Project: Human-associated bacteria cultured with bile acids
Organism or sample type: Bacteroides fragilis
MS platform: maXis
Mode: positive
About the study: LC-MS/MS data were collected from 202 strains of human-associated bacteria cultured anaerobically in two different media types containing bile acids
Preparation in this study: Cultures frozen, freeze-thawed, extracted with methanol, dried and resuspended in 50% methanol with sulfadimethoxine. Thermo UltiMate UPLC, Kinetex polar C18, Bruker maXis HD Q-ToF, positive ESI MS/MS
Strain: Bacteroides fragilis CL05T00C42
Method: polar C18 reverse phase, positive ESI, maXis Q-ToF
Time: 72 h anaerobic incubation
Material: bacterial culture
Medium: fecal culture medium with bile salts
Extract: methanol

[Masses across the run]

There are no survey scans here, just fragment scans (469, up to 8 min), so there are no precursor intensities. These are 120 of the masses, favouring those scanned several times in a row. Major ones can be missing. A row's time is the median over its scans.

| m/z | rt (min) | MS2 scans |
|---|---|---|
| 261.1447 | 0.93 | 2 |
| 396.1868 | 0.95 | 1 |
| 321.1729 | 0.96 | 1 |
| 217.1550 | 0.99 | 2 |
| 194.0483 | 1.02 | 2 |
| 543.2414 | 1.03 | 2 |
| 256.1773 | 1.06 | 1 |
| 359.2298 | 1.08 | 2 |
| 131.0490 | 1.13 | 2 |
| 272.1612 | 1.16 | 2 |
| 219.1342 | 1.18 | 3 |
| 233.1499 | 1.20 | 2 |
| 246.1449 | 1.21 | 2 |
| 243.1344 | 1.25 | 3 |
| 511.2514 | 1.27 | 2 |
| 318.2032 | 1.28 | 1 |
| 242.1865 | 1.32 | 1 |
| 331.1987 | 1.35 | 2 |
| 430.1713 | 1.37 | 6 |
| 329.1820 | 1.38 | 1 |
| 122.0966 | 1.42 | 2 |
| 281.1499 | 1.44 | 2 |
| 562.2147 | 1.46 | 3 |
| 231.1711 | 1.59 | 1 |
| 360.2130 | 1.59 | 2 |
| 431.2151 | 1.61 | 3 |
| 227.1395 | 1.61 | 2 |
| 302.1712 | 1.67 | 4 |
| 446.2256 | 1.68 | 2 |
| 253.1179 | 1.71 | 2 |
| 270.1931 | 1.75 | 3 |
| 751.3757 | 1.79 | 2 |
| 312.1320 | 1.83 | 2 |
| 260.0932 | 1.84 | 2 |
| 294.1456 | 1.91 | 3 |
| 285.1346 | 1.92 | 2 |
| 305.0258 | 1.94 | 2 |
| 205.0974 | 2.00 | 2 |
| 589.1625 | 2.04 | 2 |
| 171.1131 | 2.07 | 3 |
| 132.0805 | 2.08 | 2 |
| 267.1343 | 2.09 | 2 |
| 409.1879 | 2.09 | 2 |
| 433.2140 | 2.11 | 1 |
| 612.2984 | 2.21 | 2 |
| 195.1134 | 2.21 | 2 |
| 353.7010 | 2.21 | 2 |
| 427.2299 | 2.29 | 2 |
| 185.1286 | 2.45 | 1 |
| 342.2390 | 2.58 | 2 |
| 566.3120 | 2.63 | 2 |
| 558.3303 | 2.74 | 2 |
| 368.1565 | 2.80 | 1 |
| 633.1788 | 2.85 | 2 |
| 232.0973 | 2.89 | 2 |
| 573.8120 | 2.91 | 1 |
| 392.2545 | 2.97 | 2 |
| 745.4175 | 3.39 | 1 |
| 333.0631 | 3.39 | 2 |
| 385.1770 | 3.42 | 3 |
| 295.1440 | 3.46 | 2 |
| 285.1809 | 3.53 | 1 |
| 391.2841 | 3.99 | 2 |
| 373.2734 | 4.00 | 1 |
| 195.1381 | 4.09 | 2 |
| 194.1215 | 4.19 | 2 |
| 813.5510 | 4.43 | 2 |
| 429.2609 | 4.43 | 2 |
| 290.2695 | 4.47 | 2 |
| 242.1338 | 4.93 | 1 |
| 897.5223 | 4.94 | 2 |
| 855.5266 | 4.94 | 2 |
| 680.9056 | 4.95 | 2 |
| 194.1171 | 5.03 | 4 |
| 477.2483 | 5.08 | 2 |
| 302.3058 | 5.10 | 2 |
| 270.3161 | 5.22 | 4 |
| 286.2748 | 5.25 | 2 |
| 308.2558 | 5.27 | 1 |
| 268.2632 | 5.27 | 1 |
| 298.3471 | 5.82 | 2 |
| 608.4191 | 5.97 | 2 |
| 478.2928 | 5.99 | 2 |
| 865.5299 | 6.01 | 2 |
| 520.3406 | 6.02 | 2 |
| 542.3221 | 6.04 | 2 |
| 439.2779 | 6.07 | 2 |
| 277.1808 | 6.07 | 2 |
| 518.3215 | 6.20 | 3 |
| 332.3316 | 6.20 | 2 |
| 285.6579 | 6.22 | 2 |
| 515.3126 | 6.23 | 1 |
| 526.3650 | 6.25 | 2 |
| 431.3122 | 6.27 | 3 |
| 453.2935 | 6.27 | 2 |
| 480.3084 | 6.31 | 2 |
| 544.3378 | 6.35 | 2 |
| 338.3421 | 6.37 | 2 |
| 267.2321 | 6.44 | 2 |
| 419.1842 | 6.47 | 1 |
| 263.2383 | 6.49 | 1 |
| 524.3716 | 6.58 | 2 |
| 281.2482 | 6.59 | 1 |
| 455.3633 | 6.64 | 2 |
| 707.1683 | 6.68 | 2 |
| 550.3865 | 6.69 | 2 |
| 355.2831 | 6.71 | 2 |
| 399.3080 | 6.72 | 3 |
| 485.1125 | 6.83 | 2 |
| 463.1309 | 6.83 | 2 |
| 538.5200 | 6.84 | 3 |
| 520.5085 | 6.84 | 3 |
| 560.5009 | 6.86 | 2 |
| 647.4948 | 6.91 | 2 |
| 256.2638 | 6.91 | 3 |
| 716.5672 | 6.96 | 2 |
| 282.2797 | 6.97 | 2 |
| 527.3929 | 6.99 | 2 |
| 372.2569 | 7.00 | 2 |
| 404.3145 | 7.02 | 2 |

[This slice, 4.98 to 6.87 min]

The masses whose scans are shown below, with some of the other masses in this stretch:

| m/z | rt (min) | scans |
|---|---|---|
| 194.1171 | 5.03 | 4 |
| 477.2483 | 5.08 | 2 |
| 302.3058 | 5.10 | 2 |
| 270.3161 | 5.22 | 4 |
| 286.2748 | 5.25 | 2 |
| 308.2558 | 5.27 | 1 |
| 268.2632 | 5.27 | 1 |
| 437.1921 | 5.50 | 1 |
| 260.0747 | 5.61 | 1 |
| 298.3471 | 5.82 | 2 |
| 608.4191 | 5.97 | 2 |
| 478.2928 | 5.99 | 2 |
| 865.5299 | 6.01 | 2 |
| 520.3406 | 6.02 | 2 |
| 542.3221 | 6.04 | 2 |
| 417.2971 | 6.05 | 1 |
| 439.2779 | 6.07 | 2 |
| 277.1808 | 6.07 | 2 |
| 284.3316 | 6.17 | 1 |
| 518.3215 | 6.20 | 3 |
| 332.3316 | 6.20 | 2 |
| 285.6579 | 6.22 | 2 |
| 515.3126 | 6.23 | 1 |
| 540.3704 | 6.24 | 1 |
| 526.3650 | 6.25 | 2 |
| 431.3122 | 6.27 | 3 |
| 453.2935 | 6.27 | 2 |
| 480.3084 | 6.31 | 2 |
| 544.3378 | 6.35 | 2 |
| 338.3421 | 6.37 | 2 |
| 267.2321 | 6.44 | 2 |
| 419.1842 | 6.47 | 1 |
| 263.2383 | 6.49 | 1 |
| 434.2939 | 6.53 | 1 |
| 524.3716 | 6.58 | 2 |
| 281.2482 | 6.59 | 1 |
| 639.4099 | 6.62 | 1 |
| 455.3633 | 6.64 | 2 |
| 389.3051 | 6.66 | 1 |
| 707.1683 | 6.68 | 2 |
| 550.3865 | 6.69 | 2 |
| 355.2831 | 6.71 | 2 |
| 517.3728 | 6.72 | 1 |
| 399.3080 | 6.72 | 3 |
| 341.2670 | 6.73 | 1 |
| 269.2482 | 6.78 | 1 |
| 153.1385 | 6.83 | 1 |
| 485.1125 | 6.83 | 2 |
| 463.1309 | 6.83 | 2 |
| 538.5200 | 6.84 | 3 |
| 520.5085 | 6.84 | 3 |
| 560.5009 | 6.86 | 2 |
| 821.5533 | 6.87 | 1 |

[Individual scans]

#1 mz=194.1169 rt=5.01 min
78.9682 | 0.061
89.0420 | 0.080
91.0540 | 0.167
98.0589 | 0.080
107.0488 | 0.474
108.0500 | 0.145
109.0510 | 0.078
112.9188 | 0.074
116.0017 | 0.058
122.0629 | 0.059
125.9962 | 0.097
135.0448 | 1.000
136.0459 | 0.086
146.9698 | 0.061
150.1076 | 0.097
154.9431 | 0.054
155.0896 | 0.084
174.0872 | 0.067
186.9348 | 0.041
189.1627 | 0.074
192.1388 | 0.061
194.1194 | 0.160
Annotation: Composition C11H16NO2+; not identified further. A better scan would help confirm this.

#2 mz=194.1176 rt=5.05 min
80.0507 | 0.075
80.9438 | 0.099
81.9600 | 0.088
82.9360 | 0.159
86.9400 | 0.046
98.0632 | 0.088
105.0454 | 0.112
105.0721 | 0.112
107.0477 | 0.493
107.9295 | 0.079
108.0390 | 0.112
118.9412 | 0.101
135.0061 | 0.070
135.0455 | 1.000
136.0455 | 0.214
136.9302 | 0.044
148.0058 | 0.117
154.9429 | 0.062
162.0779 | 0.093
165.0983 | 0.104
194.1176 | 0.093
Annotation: Composition C11H16NO2+; not identified further. A better scan would help confirm this.

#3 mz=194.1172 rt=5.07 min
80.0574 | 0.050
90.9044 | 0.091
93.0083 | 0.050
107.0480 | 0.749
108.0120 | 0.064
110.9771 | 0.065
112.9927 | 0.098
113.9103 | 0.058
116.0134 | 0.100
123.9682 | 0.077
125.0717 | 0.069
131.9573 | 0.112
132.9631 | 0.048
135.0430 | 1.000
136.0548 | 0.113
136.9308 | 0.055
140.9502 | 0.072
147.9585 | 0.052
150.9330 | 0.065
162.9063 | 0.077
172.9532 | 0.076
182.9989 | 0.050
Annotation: Tentative composition C11H16NO2+.
Annotated peaks:
  135.0430 C8H7O2+ (loss of C3H9N)
  107.0480 C7H7O+ (loss of C4H9NO)

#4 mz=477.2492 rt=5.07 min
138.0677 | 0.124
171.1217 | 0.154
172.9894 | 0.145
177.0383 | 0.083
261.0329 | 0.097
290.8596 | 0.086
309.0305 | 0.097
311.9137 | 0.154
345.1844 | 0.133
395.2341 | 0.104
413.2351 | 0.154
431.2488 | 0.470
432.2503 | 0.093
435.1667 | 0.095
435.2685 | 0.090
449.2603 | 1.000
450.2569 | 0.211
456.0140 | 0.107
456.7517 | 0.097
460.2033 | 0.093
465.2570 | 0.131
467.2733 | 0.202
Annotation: Tentative composition C27H33N4O4+. A better scan would help confirm this.

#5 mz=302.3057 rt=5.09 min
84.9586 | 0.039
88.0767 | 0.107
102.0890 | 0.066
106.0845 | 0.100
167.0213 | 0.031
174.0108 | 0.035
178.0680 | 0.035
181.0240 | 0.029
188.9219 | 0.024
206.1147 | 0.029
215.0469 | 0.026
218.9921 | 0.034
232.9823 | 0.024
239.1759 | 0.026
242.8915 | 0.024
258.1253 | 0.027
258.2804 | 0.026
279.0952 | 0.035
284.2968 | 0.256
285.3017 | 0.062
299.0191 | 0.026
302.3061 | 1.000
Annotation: Composition C18H40NO2+; not identified further.

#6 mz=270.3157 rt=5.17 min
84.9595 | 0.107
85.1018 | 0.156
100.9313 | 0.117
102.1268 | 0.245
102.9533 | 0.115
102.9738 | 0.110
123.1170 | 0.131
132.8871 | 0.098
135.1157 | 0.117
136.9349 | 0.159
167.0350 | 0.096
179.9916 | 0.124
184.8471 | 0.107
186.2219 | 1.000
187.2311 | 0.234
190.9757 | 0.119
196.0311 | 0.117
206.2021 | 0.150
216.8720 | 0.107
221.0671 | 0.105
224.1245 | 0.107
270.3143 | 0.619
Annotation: Composition C18H40N+; not identified further.

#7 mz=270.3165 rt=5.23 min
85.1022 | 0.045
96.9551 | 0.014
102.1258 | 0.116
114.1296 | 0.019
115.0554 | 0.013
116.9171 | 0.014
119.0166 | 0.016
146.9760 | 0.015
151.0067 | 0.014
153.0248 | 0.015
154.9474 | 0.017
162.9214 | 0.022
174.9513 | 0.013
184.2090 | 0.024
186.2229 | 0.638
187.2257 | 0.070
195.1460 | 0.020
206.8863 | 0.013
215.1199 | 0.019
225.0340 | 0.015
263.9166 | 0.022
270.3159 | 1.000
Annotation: Composition C18H40N+; not identified further. A better scan would help confirm this.

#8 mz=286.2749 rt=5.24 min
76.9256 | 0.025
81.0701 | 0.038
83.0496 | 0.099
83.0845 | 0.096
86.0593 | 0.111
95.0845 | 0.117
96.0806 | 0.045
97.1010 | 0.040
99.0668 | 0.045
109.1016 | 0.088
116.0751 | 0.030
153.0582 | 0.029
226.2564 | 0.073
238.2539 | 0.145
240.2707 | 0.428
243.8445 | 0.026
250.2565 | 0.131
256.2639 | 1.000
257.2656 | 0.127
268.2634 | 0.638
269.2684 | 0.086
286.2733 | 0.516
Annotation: Composition C17H36NO2+; not identified further. A better scan would help confirm this.
Annotated peaks:
  286.2733 C17H36NO2+ precursor
  268.2634 C17H34NO+ (loss of H2O)
  256.2639 C16H34NO+ (loss of CH2O)
  109.1016 C8H13+
  96.0806 C6H10N+
  95.0845 C7H11+
  86.0593 C4H8NO+
  83.0845 C6H11+
  83.0496 C5H7O+

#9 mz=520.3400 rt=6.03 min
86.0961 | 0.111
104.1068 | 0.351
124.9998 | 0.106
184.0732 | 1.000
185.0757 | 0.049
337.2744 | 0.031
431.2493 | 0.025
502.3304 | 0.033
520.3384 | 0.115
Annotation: Fragments are those of a lysophosphatidylcholine. Mass fits LPC 18:2, C26H50NO7P, as [M+H]+.
Annotated peaks:
  520.3384 C26H51NO7P+ precursor
  184.0732 C5H15NO4P+
  124.9998 C2H6O4P+
  104.1068 C5H14NO+
  86.0961 C5H12N+

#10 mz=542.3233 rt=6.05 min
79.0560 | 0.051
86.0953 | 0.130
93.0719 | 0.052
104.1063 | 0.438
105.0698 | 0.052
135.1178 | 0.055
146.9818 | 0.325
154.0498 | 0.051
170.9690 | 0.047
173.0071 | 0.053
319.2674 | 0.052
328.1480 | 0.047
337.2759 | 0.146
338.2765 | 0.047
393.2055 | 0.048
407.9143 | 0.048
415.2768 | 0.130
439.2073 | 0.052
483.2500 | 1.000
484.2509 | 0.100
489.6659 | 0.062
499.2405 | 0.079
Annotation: Appears at about the same time as scan 9, and together they fit one molecule, C26H50NO7P, as [M+H]+ there and [M+Na]+ here. So this ion is probably C26H50NNaO7P+.

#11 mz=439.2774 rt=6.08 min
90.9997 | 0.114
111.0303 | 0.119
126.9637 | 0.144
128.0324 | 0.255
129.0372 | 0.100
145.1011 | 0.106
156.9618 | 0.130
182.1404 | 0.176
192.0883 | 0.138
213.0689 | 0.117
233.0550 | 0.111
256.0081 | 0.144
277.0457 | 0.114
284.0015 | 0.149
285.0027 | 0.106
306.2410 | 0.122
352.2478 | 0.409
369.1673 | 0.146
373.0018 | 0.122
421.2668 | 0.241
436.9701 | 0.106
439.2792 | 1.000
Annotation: Tentative composition C21H40N2NaO6+. A better scan would help confirm this.
Annotated peaks:
  439.2792 C21H40N2NaO6+ precursor
  421.2668 C21H38N2NaO5+ (loss of H2O)
  352.2478 C20H34NO4+
  192.0883 C10H12N2O2+•
  145.1011 C11H13+
  128.0324 C3H7NNaO3+
  126.9637 C2NaO5+
  111.0303 C5H5NO2+•

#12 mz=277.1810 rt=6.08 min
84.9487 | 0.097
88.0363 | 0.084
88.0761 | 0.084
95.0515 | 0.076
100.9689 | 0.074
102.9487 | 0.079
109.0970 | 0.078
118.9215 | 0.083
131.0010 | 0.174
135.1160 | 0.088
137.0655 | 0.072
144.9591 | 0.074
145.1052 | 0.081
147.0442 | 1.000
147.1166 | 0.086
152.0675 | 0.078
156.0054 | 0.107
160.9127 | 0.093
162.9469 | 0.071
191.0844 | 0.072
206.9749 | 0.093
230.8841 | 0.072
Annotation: Composition C17H25O3+; not identified further. A better scan would help confirm this.
Candidates for C17H24O3 [M+H]+, with the chance of each:
  3-(4-octoxyphenyl)prop-2-enoic acid, CCCCCCCCOc1ccc(C=CC(=O)O)cc1, p=8%
  octyl (E)-3-(4-hydroxyphenyl)prop-2-enoate, CCCCCCCCOC(=O)C=Cc1ccc(O)cc1, p=3%
  not listed, p=89%
Annotated peaks:
  147.1166 C11H15+ (loss of C6H10O3)
  147.0442 C9H7O2+ (loss of C8H18O)
  135.1160 C10H15+ (loss of C7H10O3)

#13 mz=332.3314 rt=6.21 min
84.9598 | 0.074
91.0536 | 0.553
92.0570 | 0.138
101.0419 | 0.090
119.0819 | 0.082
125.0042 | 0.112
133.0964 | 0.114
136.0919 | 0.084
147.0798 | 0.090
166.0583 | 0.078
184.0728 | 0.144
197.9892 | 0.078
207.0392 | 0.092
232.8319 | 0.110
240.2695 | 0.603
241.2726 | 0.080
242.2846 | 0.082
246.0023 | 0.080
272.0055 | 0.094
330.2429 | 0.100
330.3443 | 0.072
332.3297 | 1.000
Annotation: Composition C23H42N+; not identified further.

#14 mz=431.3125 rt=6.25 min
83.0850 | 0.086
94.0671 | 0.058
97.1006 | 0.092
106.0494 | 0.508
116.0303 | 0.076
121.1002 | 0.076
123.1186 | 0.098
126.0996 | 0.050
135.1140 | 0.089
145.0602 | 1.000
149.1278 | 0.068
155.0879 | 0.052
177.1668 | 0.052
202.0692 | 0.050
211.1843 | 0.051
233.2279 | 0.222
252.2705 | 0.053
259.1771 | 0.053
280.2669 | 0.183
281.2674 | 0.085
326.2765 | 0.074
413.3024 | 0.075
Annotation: Tentative composition C22H43N2O6+. A better scan would help confirm this.
Annotated peaks:
  149.1278 C6H17N2O2+
  145.0602 C5H9N2O3+
  121.1002 C9H13+
  106.0494 C3H8NO3+
  97.1006 C7H13+
  83.0850 C6H11+

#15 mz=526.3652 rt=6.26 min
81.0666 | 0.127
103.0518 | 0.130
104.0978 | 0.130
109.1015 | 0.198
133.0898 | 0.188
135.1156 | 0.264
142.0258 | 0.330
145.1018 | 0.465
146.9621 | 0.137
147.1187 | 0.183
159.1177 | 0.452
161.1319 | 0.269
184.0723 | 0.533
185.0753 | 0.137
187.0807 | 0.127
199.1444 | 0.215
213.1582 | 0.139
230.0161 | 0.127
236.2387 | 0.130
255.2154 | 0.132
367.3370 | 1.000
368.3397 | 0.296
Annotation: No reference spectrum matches. Formula: undetermined. Fragments with one fitting formula: 161.1319 C12H17+, 109.1015 C8H13+.

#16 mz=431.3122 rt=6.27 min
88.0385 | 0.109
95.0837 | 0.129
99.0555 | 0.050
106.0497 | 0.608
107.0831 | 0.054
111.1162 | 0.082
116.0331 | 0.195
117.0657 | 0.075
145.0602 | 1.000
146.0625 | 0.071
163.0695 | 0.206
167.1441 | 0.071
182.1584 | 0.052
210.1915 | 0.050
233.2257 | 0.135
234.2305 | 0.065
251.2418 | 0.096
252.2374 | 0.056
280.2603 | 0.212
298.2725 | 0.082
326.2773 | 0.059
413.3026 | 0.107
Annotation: Tentative composition C22H43N2O6+. A better scan would help confirm this.
Annotated peaks:
  298.2725 C18H36NO2+ (loss of C4H7NO4)
  233.2257 C17H29+ (loss of C5H14N2O6)
  145.0602 C5H9N2O3+
  117.0657 C4H9N2O2+
  116.0331 C4H6NO3+
  111.1162 C8H15+
  106.0497 C3H8NO3+
  99.0555 C4H7N2O+
  88.0385 C3H6NO2+

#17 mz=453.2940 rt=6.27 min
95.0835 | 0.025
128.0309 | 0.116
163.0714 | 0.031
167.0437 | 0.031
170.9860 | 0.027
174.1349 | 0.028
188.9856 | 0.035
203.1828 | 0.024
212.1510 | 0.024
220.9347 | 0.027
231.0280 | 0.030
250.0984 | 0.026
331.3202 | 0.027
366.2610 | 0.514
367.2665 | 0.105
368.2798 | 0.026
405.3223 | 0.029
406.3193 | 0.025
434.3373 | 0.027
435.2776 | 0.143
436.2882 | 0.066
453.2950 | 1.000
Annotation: C22H42N2NaO6+; most likely C22H42N2O6 as [M+Na]+. No structure assigned. Class: Carboxylic acids and derivatives. A better scan would help confirm this.
Annotated peaks:
  453.2950 C22H42N2NaO6+ precursor
  368.2798 C21H38NO4+ (loss of CH4NNaO2)
  366.2610 C19H37NNaO4+ (loss of C3H5NO2)
  163.0714 C5H11N2O4+
  128.0309 C3H7NNaO3+

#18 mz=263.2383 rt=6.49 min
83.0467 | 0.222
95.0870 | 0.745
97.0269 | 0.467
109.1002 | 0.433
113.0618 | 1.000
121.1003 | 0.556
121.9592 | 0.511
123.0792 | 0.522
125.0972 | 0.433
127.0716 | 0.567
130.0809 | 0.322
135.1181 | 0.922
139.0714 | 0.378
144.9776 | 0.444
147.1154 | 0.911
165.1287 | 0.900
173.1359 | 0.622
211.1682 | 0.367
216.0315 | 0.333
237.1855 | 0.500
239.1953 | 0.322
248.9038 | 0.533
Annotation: Tentative composition C18H31O+. May be an in-source fragment. Much of the strong signal is not assigned to this ion.

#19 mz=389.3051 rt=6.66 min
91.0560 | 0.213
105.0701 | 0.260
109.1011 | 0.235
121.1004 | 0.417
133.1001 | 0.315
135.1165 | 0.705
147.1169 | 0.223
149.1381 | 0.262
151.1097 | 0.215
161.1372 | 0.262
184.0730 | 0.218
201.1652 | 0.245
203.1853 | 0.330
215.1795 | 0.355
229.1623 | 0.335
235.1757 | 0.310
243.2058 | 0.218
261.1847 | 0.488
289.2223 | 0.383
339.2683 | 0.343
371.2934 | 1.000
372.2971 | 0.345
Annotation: Composition C25H41O3+; not identified further.

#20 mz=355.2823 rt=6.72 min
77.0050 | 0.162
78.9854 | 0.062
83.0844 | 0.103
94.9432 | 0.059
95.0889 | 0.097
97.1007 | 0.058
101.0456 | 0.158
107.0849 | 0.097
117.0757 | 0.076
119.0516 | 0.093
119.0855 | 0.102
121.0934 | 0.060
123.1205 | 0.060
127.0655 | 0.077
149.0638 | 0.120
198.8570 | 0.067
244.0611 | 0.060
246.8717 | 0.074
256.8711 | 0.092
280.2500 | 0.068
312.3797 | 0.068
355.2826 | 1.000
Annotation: Tentative composition C21H39O4+. A better scan would help confirm this.

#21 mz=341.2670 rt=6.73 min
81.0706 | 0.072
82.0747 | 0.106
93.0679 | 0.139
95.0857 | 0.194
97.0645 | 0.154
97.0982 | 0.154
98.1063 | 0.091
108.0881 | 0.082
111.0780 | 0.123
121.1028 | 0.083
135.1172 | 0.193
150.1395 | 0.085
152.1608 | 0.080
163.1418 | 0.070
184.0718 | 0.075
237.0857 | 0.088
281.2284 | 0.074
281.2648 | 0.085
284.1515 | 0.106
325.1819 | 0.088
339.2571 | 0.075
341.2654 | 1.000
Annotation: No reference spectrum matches. Formula: undetermined. Fragments with one fitting formula: 135.1172 C10H15+, 97.0645 C6H9O+, 95.0857 C7H11+.

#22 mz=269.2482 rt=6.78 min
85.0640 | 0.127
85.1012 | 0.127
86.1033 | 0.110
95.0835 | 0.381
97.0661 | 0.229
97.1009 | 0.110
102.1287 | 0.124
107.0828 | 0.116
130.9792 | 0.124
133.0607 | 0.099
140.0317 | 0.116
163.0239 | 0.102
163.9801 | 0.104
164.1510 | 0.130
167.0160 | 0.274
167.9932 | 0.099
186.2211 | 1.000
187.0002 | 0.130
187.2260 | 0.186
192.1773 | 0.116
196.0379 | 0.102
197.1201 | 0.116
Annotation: Tentative composition C17H33O2+. Much of the strong signal is not assigned to this ion.

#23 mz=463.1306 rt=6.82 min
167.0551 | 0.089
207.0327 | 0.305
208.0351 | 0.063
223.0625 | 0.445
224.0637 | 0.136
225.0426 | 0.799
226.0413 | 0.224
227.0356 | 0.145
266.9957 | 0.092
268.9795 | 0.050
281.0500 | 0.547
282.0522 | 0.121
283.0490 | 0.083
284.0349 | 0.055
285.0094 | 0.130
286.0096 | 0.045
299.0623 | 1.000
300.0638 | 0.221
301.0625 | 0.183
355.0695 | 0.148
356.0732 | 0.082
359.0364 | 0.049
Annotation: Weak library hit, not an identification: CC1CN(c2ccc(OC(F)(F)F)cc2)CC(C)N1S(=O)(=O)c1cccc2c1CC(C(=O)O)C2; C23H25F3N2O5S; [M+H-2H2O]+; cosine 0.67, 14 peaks. Formula: undetermined.

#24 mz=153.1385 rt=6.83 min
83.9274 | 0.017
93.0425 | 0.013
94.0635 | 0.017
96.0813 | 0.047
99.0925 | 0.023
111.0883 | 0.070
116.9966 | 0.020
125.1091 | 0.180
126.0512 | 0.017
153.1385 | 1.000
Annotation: Composition C9H17N2+; not identified further.

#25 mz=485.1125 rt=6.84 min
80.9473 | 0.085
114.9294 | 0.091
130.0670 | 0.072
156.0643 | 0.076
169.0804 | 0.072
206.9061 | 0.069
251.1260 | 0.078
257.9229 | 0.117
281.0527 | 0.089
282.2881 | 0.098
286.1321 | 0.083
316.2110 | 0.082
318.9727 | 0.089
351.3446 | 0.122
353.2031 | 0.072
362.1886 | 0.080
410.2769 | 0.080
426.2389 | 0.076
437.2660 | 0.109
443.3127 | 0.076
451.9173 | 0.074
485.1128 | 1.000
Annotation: Tentative composition C23H21F3N2NaO3S+. This ion alone may not settle the call.

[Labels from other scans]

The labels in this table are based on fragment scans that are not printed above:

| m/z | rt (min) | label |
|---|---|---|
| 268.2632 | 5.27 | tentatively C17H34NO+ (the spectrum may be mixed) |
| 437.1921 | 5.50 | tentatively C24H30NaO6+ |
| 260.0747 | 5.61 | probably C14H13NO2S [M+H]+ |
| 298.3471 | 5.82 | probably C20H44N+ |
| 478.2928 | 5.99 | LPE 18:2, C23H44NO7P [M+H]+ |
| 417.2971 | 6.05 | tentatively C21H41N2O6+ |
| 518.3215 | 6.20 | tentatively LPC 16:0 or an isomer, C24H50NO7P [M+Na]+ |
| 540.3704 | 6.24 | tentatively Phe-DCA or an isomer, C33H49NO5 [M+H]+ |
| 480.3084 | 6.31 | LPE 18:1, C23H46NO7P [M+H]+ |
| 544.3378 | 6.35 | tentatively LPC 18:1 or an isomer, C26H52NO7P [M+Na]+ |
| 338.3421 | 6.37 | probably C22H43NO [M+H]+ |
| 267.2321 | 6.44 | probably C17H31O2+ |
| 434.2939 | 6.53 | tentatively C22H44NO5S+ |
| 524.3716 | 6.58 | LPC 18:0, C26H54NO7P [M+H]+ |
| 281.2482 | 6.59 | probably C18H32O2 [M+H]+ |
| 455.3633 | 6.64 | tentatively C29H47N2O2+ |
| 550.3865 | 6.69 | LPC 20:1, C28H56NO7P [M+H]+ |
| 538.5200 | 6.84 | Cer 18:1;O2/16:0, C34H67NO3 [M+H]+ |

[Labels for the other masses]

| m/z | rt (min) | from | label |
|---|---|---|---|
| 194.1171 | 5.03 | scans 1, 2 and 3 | probably C11H16NO2+ |
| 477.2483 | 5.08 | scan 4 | tentatively C27H33N4O4+ |
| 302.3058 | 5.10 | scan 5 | probably C18H40NO2+ |
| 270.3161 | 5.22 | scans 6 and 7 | probably C18H40N+ |
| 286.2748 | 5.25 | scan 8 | probably C17H36NO2+ |
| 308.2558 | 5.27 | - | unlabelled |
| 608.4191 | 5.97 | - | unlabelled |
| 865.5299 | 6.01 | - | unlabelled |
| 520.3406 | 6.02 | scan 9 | LPC 18:2, C26H50NO7P [M+H]+ |
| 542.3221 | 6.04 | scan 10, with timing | probably [M+Na]+ of the molecule that gives 520.3406 (LPC 18:2) |
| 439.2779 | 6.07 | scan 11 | tentatively C21H40N2NaO6+ |
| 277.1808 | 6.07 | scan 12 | probably C17H25O3+ |
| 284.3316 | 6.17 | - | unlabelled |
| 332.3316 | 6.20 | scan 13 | probably C23H42N+ |
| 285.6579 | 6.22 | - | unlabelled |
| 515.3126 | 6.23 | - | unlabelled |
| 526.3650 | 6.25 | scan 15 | unlabelled |
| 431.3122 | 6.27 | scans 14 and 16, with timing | probably [M+H]+ of the molecule that gives 453.2935 (C22H42N2O6) |
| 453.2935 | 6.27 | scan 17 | probably C22H42N2O6 [M+Na]+ |
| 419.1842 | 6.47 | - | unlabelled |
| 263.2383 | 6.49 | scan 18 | tentatively C18H31O+ (the spectrum may be mixed) |
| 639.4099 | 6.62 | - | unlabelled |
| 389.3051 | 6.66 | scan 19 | probably C25H41O3+ |
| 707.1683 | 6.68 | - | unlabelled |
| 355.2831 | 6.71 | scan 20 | tentatively C21H39O4+ |
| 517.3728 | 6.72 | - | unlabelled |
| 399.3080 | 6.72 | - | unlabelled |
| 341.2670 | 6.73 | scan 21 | unlabelled |
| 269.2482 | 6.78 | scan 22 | tentatively C17H33O2+ (the spectrum may be mixed) |
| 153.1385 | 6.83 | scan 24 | probably C9H17N2+ |
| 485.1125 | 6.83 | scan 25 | tentatively C23H21F3N2NaO3S+ |
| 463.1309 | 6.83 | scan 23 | unlabelled |
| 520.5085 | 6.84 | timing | probably [M+H-H2O]+ of the molecule that gives 538.5200 (Cer 18:1;O2/16:0) |
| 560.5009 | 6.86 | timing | probably [M+Na]+ of the molecule that gives 538.5200 (Cer 18:1;O2/16:0) |
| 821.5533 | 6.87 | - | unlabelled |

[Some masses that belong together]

- At 6.02 min, 2 masses probably come from one molecule, LPC 18:2 (C26H50NO7P): 520.3406 [M+H]+ and 542.3221 [M+Na]+.
- At 6.27 min, 2 masses probably come from one molecule, C22H42N2O6: 453.2935 [M+Na]+ and 431.3122 [M+H]+.
- At 6.84 min, 3 masses probably come from one molecule, Cer 18:1;O2/16:0 (C34H67NO3): 538.5200 [M+H]+, 560.5009 [M+Na]+ and 520.5085 [M+H-H2O]+.